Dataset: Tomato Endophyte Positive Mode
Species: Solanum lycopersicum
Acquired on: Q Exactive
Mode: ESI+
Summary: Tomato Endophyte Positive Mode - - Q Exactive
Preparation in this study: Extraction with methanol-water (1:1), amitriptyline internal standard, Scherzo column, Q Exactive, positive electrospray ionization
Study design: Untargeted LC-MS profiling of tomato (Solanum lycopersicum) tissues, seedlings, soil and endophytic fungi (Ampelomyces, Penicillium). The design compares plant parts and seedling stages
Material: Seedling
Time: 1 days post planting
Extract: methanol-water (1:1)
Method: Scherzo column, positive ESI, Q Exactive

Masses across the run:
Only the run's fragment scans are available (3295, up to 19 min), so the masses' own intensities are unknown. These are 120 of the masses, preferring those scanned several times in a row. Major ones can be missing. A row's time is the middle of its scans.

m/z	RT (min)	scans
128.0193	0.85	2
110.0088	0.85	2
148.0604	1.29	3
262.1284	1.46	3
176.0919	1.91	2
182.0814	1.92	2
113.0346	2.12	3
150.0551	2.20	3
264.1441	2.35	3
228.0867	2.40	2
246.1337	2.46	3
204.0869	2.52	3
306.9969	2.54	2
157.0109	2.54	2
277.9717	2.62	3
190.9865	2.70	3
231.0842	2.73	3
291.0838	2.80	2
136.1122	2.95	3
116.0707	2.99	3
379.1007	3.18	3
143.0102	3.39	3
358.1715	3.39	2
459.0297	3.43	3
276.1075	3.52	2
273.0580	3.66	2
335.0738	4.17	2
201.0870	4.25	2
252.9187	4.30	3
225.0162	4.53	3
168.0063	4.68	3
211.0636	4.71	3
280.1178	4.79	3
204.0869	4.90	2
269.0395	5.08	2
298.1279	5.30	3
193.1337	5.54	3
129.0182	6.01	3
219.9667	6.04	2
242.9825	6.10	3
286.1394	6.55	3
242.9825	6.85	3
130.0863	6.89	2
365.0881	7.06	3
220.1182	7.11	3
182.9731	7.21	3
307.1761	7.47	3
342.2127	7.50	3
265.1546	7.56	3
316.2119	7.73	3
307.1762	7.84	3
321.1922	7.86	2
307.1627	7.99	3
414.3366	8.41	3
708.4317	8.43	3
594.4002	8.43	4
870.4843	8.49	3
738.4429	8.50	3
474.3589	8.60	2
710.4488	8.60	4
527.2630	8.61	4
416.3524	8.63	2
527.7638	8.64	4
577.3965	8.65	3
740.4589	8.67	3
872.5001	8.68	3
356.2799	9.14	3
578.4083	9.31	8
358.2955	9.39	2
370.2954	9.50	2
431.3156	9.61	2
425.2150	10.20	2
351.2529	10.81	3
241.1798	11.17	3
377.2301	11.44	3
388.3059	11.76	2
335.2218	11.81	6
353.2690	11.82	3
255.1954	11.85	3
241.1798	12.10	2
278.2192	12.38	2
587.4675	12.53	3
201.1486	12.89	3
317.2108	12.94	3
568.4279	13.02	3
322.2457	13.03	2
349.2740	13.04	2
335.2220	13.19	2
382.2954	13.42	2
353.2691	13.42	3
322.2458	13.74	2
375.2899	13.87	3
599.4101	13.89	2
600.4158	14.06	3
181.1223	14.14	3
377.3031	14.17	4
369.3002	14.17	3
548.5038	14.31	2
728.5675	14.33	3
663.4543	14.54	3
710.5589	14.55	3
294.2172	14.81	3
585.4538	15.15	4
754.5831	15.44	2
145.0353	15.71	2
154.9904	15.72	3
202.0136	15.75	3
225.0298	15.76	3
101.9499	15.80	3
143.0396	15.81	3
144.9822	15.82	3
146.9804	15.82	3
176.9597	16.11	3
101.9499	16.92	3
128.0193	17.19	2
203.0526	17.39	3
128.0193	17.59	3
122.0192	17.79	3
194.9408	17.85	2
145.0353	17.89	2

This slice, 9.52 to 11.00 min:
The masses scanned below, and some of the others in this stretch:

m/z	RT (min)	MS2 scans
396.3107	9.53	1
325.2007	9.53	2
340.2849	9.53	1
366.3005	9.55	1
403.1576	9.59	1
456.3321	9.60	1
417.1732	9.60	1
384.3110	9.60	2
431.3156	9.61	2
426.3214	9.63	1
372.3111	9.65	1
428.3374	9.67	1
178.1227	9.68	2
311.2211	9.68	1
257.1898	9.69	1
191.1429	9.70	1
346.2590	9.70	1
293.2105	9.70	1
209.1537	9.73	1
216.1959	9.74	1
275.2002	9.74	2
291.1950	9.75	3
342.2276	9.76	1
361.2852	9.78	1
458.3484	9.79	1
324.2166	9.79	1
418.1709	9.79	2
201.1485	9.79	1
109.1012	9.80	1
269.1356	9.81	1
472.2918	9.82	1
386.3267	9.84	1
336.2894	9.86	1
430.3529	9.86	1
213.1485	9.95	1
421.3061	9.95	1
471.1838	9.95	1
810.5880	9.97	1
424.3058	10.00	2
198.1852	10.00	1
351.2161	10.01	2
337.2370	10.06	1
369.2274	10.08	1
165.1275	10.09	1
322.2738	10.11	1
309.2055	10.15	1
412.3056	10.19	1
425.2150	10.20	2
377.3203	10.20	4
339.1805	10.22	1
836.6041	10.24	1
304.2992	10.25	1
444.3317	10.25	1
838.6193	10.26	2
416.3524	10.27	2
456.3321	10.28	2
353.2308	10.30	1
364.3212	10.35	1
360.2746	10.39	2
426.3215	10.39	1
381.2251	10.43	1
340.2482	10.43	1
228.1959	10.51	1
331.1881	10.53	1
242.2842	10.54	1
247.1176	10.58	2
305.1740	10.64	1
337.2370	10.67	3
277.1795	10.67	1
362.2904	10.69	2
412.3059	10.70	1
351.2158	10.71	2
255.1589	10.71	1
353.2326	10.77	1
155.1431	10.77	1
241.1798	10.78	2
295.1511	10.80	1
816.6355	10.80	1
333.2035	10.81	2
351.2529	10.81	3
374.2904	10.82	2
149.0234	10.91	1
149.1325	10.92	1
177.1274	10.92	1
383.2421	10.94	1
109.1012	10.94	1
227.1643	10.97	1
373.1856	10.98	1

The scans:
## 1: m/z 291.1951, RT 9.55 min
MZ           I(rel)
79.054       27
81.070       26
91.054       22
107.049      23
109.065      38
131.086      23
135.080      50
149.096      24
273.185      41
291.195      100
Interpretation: Ion formula C18H27O3+; adduct and structure open.
Peak assignments: m/z 291.195 C18H27O3+ precursor | m/z 273.185 C18H25O2+ | m/z 149.096 C10H13O+ | m/z 135.080 C9H11O+ | m/z 131.086 C10H11+ | m/z 109.065 C7H9O+ | m/z 107.049 C7H7O+ | m/z 91.054 C7H7+ | m/z 81.070 C6H9+ | m/z 79.054 C6H7+

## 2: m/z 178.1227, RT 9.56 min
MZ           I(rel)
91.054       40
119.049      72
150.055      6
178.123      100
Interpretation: Ion formula C11H16NO+; adduct and structure open.
Peak assignments: m/z 178.123 C11H16NO+ precursor | m/z 119.049 C8H7O+ | m/z 91.054 C7H7+
Candidates for C11H16NO [M]+, with the chance of each: [(E)-2-(4-hydroxyphenyl)ethenyl]-trimethylazanium, C[N+](C)(C)C=Cc1ccc(O)cc1: 0.12 | trimethyl(phenacyl)azanium, C[N+](C)(C)CC(=O)c1ccccc1: 0.10 | trimethyl-(4-methylbenzoyl)azanium, Cc1ccc(C(=O)[N+](C)(C)C)cc1: 0.06 | (2-formylphenyl)methyl-trimethylazanium, C[N+](C)(C)Cc1ccccc1C=O: 0.05 | other: 0.67

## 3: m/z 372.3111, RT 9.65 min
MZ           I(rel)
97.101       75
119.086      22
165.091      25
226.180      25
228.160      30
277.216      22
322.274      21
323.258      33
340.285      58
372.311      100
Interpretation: Ion formula C21H42NO4+; adduct and structure open.
Peak assignments: m/z 372.311 C21H42NO4+ precursor | m/z 340.285 C20H38NO3+ | m/z 323.258 C20H35O3+ | m/z 322.274 C20H36NO2+ | m/z 277.216 C18H29O2+ | m/z 228.160 C12H22NO3+ | m/z 226.180 C13H24NO2+ | m/z 165.091 C10H13O2+ | m/z 119.086 C9H11+ | m/z 97.101 C7H13+

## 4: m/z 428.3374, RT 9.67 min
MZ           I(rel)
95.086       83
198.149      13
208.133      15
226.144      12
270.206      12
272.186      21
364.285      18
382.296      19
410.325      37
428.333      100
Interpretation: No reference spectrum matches. Formula: undetermined. Mass differences fit C2H6O to 382.296. Fragments with one fitting formula: 95.086 C7H11+.

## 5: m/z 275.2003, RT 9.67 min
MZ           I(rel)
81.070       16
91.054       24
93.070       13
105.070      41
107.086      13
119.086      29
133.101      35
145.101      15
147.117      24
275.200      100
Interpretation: Ion formula C18H27O2+; adduct and structure open.
Peak assignments: m/z 275.200 C18H27O2+ precursor | m/z 147.117 C11H15+ | m/z 145.101 C11H13+ | m/z 133.101 C10H13+ | m/z 119.086 C9H11+ | m/z 107.086 C8H11+ | m/z 105.070 C8H9+ | m/z 93.070 C7H9+ | m/z 91.054 C7H7+ | m/z 81.070 C6H9+

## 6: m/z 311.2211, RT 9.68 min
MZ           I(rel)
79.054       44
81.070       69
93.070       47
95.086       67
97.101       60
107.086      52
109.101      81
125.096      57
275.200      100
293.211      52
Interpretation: Ion formula C18H31O4+; adduct and structure open.
Peak assignments: m/z 293.211 C18H29O3+ | m/z 275.200 C18H27O2+ | m/z 125.096 C8H13O+ | m/z 109.101 C8H13+ | m/z 107.086 C8H11+ | m/z 97.101 C7H13+ | m/z 95.086 C7H11+ | m/z 93.070 C7H9+ | m/z 81.070 C6H9+ | m/z 79.054 C6H7+

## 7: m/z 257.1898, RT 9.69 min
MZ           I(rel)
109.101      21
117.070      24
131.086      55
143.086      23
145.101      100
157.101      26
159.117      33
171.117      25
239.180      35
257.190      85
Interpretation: Ion formula C18H25O+; adduct and structure open.
Peak assignments: m/z 257.190 C18H25O+ precursor | m/z 239.180 C18H23+ | m/z 171.117 C13H15+ | m/z 159.117 C12H15+ | m/z 157.101 C12H13+ | m/z 145.101 C11H13+ | m/z 143.086 C11H11+ | m/z 131.086 C10H11+ | m/z 117.070 C9H9+ | m/z 109.101 C8H13+

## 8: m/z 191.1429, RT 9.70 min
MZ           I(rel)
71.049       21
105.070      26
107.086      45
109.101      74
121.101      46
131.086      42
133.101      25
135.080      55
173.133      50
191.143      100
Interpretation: Ion formula C13H19O+; adduct and structure open.
Peak assignments: m/z 191.143 C13H19O+ precursor | m/z 173.133 C13H17+ | m/z 135.080 C9H11O+ | m/z 133.101 C10H13+ | m/z 131.086 C10H11+ | m/z 121.101 C9H13+ | m/z 109.101 C8H13+ | m/z 107.086 C8H11+ | m/z 105.070 C8H9+ | m/z 71.049 C4H7O+

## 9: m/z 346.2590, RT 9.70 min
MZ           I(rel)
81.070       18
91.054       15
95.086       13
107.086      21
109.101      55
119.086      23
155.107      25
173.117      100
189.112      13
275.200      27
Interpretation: Likely formula C18H32O5 ([M+NH4]+, ion C18H36NO5+).
Peak assignments: m/z 275.200 C18H27O2+ | m/z 189.112 C9H17O4+ | m/z 173.117 C9H17O3+ | m/z 155.107 C9H15O2+ | m/z 119.086 C9H11+ | m/z 109.101 C8H13+ | m/z 107.086 C8H11+ | m/z 95.086 C7H11+ | m/z 91.054 C7H7+ | m/z 81.070 C6H9+

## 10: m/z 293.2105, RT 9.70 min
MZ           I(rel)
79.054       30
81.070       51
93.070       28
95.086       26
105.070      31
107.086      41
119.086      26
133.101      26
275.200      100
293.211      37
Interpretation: Ion formula C18H29O3+; adduct and structure open. Likely class: Fatty Acyls.
Peak assignments: m/z 293.211 C18H29O3+ precursor | m/z 275.200 C18H27O2+ | m/z 133.101 C10H13+ | m/z 119.086 C9H11+ | m/z 107.086 C8H11+ | m/z 105.070 C8H9+ | m/z 95.086 C7H11+ | m/z 93.070 C7H9+ | m/z 81.070 C6H9+ | m/z 79.054 C6H7+

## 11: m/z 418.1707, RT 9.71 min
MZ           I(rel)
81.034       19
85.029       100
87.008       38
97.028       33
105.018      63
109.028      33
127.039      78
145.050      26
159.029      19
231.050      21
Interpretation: Level 3: related to the [M+NH4]+ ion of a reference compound, Cc1cc(OC2OC(COC(=O)CC(=O)O)C(O)C(O)C2O)c(C(C)C)cc1O, with -CH2 (-14.0157 Da). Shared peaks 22, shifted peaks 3. Likely C18H24O10, observed as [M+NH4]+. Likely change: one CH2 fewer (demethylated form or lower homolog). Treat the relationship as a lead only.
Peak assignments: m/z 231.050 C9H11O7+ | m/z 159.029 C6H7O5+ | m/z 145.050 C6H9O4+ | m/z 127.039 C6H7O3+ | m/z 109.028 C6H5O2+ | m/z 105.018 C3H5O4+ | m/z 97.028 C5H5O2+ | m/z 87.008 C3H3O3+ | m/z 85.029 C4H5O2+ | m/z 81.034 C5H5O+

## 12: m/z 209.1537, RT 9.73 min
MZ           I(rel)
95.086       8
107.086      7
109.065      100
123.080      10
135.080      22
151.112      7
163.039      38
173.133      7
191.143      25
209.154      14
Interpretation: Ion formula C13H21O2+; adduct and structure open.
Peak assignments: m/z 209.154 C13H21O2+ precursor | m/z 191.143 C13H19O+ | m/z 173.133 C13H17+ | m/z 151.112 C10H15O+ | m/z 135.080 C9H11O+ | m/z 123.080 C8H11O+ | m/z 109.065 C7H9O+ | m/z 107.086 C8H11+ | m/z 95.086 C7H11+

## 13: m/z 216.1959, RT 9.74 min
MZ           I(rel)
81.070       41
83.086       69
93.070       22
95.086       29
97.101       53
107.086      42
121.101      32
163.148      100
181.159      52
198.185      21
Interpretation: Ion formula C12H26NO2+; adduct and structure open.
Peak assignments: m/z 198.185 C12H24NO+ | m/z 181.159 C12H21O+ | m/z 163.148 C12H19+ | m/z 121.101 C9H13+ | m/z 107.086 C8H11+ | m/z 97.101 C7H13+ | m/z 95.086 C7H11+ | m/z 93.070 C7H9+ | m/z 83.086 C6H11+ | m/z 81.070 C6H9+

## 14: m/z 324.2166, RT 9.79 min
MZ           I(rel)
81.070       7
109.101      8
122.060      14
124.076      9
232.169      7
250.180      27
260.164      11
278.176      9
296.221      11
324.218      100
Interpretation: Best ion formula, uncertain: C18H30NO4+.
Peak assignments: m/z 324.218 C18H30NO4+ precursor | m/z 278.176 C16H24NO3+ | m/z 260.164 C16H22NO2+ | m/z 250.180 C15H24NO2+ | m/z 232.169 C15H22NO+ | m/z 124.076 C7H10NO+ | m/z 122.060 C7H8NO+ | m/z 109.101 C8H13+ | m/z 81.070 C6H9+

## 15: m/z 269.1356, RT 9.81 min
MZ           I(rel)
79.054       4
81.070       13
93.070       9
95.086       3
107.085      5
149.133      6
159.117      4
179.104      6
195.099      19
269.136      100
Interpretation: Likely formula C12H22O5 ([M+Na]+, ion C12H22NaO5+).
Peak assignments: m/z 269.136 C12H22NaO5+ precursor | m/z 195.099 C9H16NaO3+ | m/z 179.104 C9H16NaO2+ | m/z 149.133 C11H17+ | m/z 107.085 C8H11+ | m/z 95.086 C7H11+ | m/z 93.070 C7H9+ | m/z 81.070 C6H9+ | m/z 79.054 C6H7+

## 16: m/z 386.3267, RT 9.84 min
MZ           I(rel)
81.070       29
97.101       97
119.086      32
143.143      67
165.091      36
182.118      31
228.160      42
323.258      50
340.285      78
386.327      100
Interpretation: Ion formula C22H44NO4+; adduct and structure open.
Peak assignments: m/z 386.327 C22H44NO4+ precursor | m/z 340.285 C20H38NO3+ | m/z 323.258 C20H35O3+ | m/z 228.160 C12H22NO3+ | m/z 182.118 C10H16NO2+ | m/z 165.091 C10H13O2+ | m/z 143.143 C9H19O+ | m/z 119.086 C9H11+ | m/z 97.101 C7H13+ | m/z 81.070 C6H9+

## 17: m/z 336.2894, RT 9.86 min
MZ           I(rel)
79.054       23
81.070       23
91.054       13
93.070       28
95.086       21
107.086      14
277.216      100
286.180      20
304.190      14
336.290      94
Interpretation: Likely formula C21H38NO2 ([M]+, ion C21H38NO2+).
Peak assignments: m/z 336.290 C21H38NO2+ precursor | m/z 277.216 C18H29O2+ | m/z 107.086 C8H11+ | m/z 95.086 C7H11+ | m/z 93.070 C7H9+ | m/z 91.054 C7H7+ | m/z 81.070 C6H9+ | m/z 79.054 C6H7+

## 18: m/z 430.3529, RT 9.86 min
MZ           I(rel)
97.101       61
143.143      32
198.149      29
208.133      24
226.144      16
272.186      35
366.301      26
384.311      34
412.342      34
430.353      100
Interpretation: Likely formula C24H47NO5 ([M+H]+, ion C24H48NO5+).
Peak assignments: m/z 430.353 C24H48NO5+ precursor | m/z 412.342 C24H46NO4+ | m/z 384.311 C22H42NO4+ | m/z 366.301 C22H40NO3+ | m/z 272.186 C14H26NO4+ | m/z 226.144 C12H20NO3+ | m/z 208.133 C12H18NO2+ | m/z 198.149 C11H20NO2+ | m/z 143.143 C9H19O+ | m/z 97.101 C7H13+

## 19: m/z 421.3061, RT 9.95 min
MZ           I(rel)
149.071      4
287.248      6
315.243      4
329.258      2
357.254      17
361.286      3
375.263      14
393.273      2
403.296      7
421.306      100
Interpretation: Likely formula C24H40N2O4 ([M+H]+, ion C24H41N2O4+).
Peak assignments: m/z 421.306 C24H41N2O4+ precursor | m/z 403.296 C24H39N2O3+ | m/z 393.273 C22H37N2O4+ | m/z 375.263 C22H35N2O3+ | m/z 361.286 C22H37N2O2+ | m/z 357.254 C22H33N2O2+ | m/z 329.258 C21H33N2O+ | m/z 315.243 C20H31N2O+ | m/z 287.248 C19H31N2+ | m/z 149.071 C8H9N2O+

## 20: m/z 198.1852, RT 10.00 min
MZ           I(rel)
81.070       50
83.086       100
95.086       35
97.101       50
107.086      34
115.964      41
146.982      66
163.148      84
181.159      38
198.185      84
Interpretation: Ion formula C12H24NO+; adduct and structure open.
Peak assignments: m/z 198.185 C12H24NO+ precursor | m/z 181.159 C12H21O+ | m/z 163.148 C12H19+ | m/z 107.086 C8H11+ | m/z 97.101 C7H13+ | m/z 95.086 C7H11+ | m/z 83.086 C6H11+ | m/z 81.070 C6H9+

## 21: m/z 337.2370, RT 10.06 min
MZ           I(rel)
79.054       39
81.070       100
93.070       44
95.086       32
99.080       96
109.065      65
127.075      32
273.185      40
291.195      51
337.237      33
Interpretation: Ion formula C20H33O4+; adduct and structure open.
Peak assignments: m/z 337.237 C20H33O4+ precursor | m/z 291.195 C18H27O3+ | m/z 273.185 C18H25O2+ | m/z 127.075 C7H11O2+ | m/z 109.065 C7H9O+ | m/z 99.080 C6H11O+ | m/z 95.086 C7H11+ | m/z 93.070 C7H9+ | m/z 81.070 C6H9+ | m/z 79.054 C6H7+

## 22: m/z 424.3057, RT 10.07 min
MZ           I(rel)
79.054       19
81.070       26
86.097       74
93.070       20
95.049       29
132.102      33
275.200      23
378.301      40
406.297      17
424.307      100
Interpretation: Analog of FA 14:3 amide of leucine; mass difference +88.0524, +C4H8O2. 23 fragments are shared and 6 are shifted. Ion C24H42NO5+, neutral C24H41NO5. The scaffold is a hypothesis.
Peak assignments: m/z 424.307 C24H42NO5+ precursor | m/z 378.301 C23H40NO3+ | m/z 275.200 C18H27O2+ | m/z 132.102 C6H14NO2+ | m/z 95.049 C6H7O+ | m/z 93.070 C7H9+ | m/z 86.097 C5H12N+ | m/z 81.070 C6H9+ | m/z 79.054 C6H7+

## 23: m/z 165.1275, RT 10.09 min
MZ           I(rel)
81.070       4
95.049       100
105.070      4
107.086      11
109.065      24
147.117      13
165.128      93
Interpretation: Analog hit: Cashmeran | CC1C(C)(C)C2=C(C(=O)CCC2)C1(C)C | [M+H]+ | delta -42.0470 | -C3H6. (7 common, 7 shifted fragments) So [M+H]+ of C11H16O.
Peak assignments: m/z 165.128 C11H17O+ precursor | m/z 147.117 C11H15+ | m/z 109.065 C7H9O+ | m/z 107.086 C8H11+ | m/z 105.070 C8H9+ | m/z 95.049 C6H7O+ | m/z 81.070 C6H9+

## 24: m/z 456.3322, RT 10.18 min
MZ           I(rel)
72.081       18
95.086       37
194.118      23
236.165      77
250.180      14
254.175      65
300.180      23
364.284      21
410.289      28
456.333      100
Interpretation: Best ion formula, uncertain: C25H46NO6+.
Peak assignments: m/z 456.333 C25H46NO6+ precursor | m/z 410.289 C23H40NO5+ | m/z 364.284 C22H38NO3+ | m/z 300.180 C15H26NO5+ | m/z 254.175 C14H24NO3+ | m/z 250.180 C15H24NO2+ | m/z 236.165 C14H22NO2+ | m/z 194.118 C11H16NO2+ | m/z 95.086 C7H11+ | m/z 72.081 C4H10N+

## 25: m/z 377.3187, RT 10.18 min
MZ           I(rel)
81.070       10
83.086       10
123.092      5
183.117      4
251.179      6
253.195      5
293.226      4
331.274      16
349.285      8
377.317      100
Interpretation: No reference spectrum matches. Formula: undetermined. Fragments with one fitting formula: 123.092 C7H11N2+, 83.086 C6H11+, 81.070 C6H9+.

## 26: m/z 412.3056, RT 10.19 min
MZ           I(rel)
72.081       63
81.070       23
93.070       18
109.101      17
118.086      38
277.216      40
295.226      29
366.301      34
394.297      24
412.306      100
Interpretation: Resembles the [M+H]+ spectrum of FA 14:2 amide of valine (m/z 324.2533); the precursor differs by +C4H8O2. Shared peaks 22, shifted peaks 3. Ion C23H42NO5+, neutral C23H41NO5. The scaffold is a hypothesis.
Peak assignments: m/z 412.306 C23H42NO5+ precursor | m/z 394.297 C23H40NO4+ | m/z 366.301 C22H40NO3+ | m/z 295.226 C18H31O3+ | m/z 277.216 C18H29O2+ | m/z 118.086 C5H12NO2+ | m/z 109.101 C8H13+ | m/z 93.070 C7H9+ | m/z 81.070 C6H9+ | m/z 72.081 C4H10N+

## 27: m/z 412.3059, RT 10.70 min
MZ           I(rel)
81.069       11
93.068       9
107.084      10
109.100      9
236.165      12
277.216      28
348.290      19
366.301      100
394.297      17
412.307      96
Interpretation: Likely formula C23H41NO5 ([M+H]+, ion C23H42NO5+).
Peak assignments: m/z 412.307 C23H42NO5+ precursor | m/z 394.297 C23H40NO4+ | m/z 366.301 C22H40NO3+ | m/z 348.290 C22H38NO2+ | m/z 277.216 C18H29O2+ | m/z 236.165 C14H22NO2+

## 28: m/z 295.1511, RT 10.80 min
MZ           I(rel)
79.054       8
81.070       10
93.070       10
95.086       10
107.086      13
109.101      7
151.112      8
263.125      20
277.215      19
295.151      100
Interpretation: Best ion formula, uncertain: C14H24NaO5+. Another ion of the same compound would help confirm this.
Peak assignments: m/z 295.151 C14H24NaO5+ precursor | m/z 263.125 C13H20NaO4+ | m/z 151.112 C10H15O+ | m/z 109.101 C8H13+ | m/z 107.086 C8H11+ | m/z 95.086 C7H11+ | m/z 93.070 C7H9+ | m/z 81.070 C6H9+ | m/z 79.054 C6H7+

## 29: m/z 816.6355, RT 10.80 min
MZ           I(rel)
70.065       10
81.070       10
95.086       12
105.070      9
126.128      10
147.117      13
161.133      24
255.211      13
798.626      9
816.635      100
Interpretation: Best ion formula, uncertain: C49H86NO8+.
Peak assignments: m/z 816.635 C49H86NO8+ precursor | m/z 798.626 C49H84NO7+ | m/z 255.211 C19H27+ | m/z 161.133 C12H17+ | m/z 147.117 C11H15+ | m/z 126.128 C8H16N+ | m/z 105.070 C8H9+ | m/z 95.086 C7H11+ | m/z 81.070 C6H9+ | m/z 70.065 C4H8N+

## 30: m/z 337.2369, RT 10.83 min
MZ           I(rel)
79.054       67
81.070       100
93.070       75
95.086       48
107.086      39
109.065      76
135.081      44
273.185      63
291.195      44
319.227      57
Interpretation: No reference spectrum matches. Formula: undetermined. Mass differences fit H2O to 319.227, C2H6O to 291.195. Fragments with one fitting formula: 135.081 C9H11O+, 109.065 C7H9O+, 107.086 C8H11+, 95.086 C7H11+, 93.070 C7H9+, 81.070 C6H9+, 79.054 C6H7+.

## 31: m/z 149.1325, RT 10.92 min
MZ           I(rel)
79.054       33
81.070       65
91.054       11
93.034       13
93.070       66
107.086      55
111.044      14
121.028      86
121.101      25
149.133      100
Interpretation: Ion formula C11H17+; adduct and structure open.
Peak assignments: m/z 149.133 C11H17+ precursor | m/z 121.101 C9H13+ | m/z 107.086 C8H11+ | m/z 93.070 C7H9+ | m/z 91.054 C7H7+ | m/z 81.070 C6H9+ | m/z 79.054 C6H7+

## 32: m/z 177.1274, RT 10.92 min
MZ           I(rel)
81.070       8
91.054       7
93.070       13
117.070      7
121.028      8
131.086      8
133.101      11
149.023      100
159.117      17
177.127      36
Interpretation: Ion formula C12H17O+; adduct and structure open. Another ion of the same compound would help confirm this. Much of the strong signal is not assigned to this ion.

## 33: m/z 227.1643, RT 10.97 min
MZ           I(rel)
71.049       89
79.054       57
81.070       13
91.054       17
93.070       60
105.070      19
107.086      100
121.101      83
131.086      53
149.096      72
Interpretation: Likely formula C13H22O3 ([M+H]+, ion C13H23O3+).
Peak assignments: m/z 149.096 C10H13O+ | m/z 131.086 C10H11+ | m/z 121.101 C9H13+ | m/z 107.086 C8H11+ | m/z 105.070 C8H9+ | m/z 93.070 C7H9+ | m/z 91.054 C7H7+ | m/z 81.070 C6H9+ | m/z 79.054 C6H7+ | m/z 71.049 C4H7O+

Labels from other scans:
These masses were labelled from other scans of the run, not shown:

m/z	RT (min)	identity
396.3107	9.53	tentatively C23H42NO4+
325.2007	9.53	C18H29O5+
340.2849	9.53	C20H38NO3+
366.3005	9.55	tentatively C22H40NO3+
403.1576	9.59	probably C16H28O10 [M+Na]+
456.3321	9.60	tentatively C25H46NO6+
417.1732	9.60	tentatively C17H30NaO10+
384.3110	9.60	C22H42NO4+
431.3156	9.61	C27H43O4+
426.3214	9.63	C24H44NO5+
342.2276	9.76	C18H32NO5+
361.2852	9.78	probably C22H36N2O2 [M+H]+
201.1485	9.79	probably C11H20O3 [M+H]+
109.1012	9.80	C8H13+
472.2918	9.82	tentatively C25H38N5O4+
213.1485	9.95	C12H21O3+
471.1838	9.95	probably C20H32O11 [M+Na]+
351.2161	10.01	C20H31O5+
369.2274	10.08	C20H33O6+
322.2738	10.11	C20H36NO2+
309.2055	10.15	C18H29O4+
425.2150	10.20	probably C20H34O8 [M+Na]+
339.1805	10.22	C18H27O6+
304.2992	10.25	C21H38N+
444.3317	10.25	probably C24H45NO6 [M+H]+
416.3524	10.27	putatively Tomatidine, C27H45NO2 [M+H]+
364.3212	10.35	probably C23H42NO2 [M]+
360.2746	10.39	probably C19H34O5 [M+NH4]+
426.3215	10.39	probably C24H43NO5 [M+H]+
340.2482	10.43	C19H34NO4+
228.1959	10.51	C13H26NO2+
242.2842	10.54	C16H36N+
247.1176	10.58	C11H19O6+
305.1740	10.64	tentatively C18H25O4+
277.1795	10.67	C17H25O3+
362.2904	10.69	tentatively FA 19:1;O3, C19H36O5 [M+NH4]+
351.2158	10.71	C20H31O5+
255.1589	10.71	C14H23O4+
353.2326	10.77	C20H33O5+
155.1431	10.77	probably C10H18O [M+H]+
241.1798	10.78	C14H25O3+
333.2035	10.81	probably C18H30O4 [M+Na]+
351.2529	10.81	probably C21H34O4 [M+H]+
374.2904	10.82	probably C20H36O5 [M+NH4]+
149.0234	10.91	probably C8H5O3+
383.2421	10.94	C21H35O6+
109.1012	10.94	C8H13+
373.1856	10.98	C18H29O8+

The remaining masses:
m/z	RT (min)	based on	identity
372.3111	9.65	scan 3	C21H42NO4+
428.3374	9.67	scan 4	no label
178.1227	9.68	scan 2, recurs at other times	C11H16NO+ (perhaps background, or a peak's tail)
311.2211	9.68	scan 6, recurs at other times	C18H31O4+ (perhaps background, or a peak's tail)
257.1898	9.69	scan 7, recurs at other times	C18H25O+ (perhaps background, or a peak's tail)
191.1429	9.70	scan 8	C13H19O+
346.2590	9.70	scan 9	probably C18H32O5 [M+NH4]+
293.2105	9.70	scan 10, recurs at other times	C18H29O3+ (perhaps background, or a peak's tail)
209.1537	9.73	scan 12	C13H21O2+
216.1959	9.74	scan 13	C12H26NO2+
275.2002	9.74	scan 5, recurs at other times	C18H27O2+ (perhaps background, or a peak's tail)
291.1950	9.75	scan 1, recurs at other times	C18H27O3+ (perhaps background, or a peak's tail)
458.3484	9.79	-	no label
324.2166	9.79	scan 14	tentatively C18H30NO4+
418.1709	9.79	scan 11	probably C18H24O10 [M+NH4]+
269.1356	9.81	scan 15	probably C12H22O5 [M+Na]+
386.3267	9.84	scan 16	C22H44NO4+
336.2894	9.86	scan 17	probably C21H38NO2 [M]+
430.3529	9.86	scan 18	probably C24H47NO5 [M+H]+
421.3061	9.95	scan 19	probably C24H40N2O4 [M+H]+
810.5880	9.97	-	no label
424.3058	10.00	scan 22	C24H42NO5+
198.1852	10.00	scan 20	C12H24NO+
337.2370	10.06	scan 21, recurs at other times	C20H33O4+ (perhaps background, or a peak's tail)
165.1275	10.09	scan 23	probably C11H16O [M+H]+
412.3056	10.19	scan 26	probably C23H41NO5 [M+H]+
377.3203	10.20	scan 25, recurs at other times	no label (perhaps background, or a peak's tail)
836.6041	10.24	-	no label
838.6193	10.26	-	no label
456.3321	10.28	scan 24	tentatively C25H46NO6+
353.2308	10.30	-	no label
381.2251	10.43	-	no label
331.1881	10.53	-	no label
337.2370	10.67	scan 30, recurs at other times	no label (perhaps background, or a peak's tail)
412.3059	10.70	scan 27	probably C23H41NO5 [M+H]+
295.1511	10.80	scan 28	tentatively C14H24NaO5+
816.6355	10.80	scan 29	tentatively C49H86NO8+
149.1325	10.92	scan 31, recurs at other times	C11H17+ (perhaps background, or a peak's tail)
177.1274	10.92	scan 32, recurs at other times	probably C12H17O+ (the spectrum may be mixed) (perhaps background, or a peak's tail)
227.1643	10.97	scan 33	probably C13H22O3 [M+H]+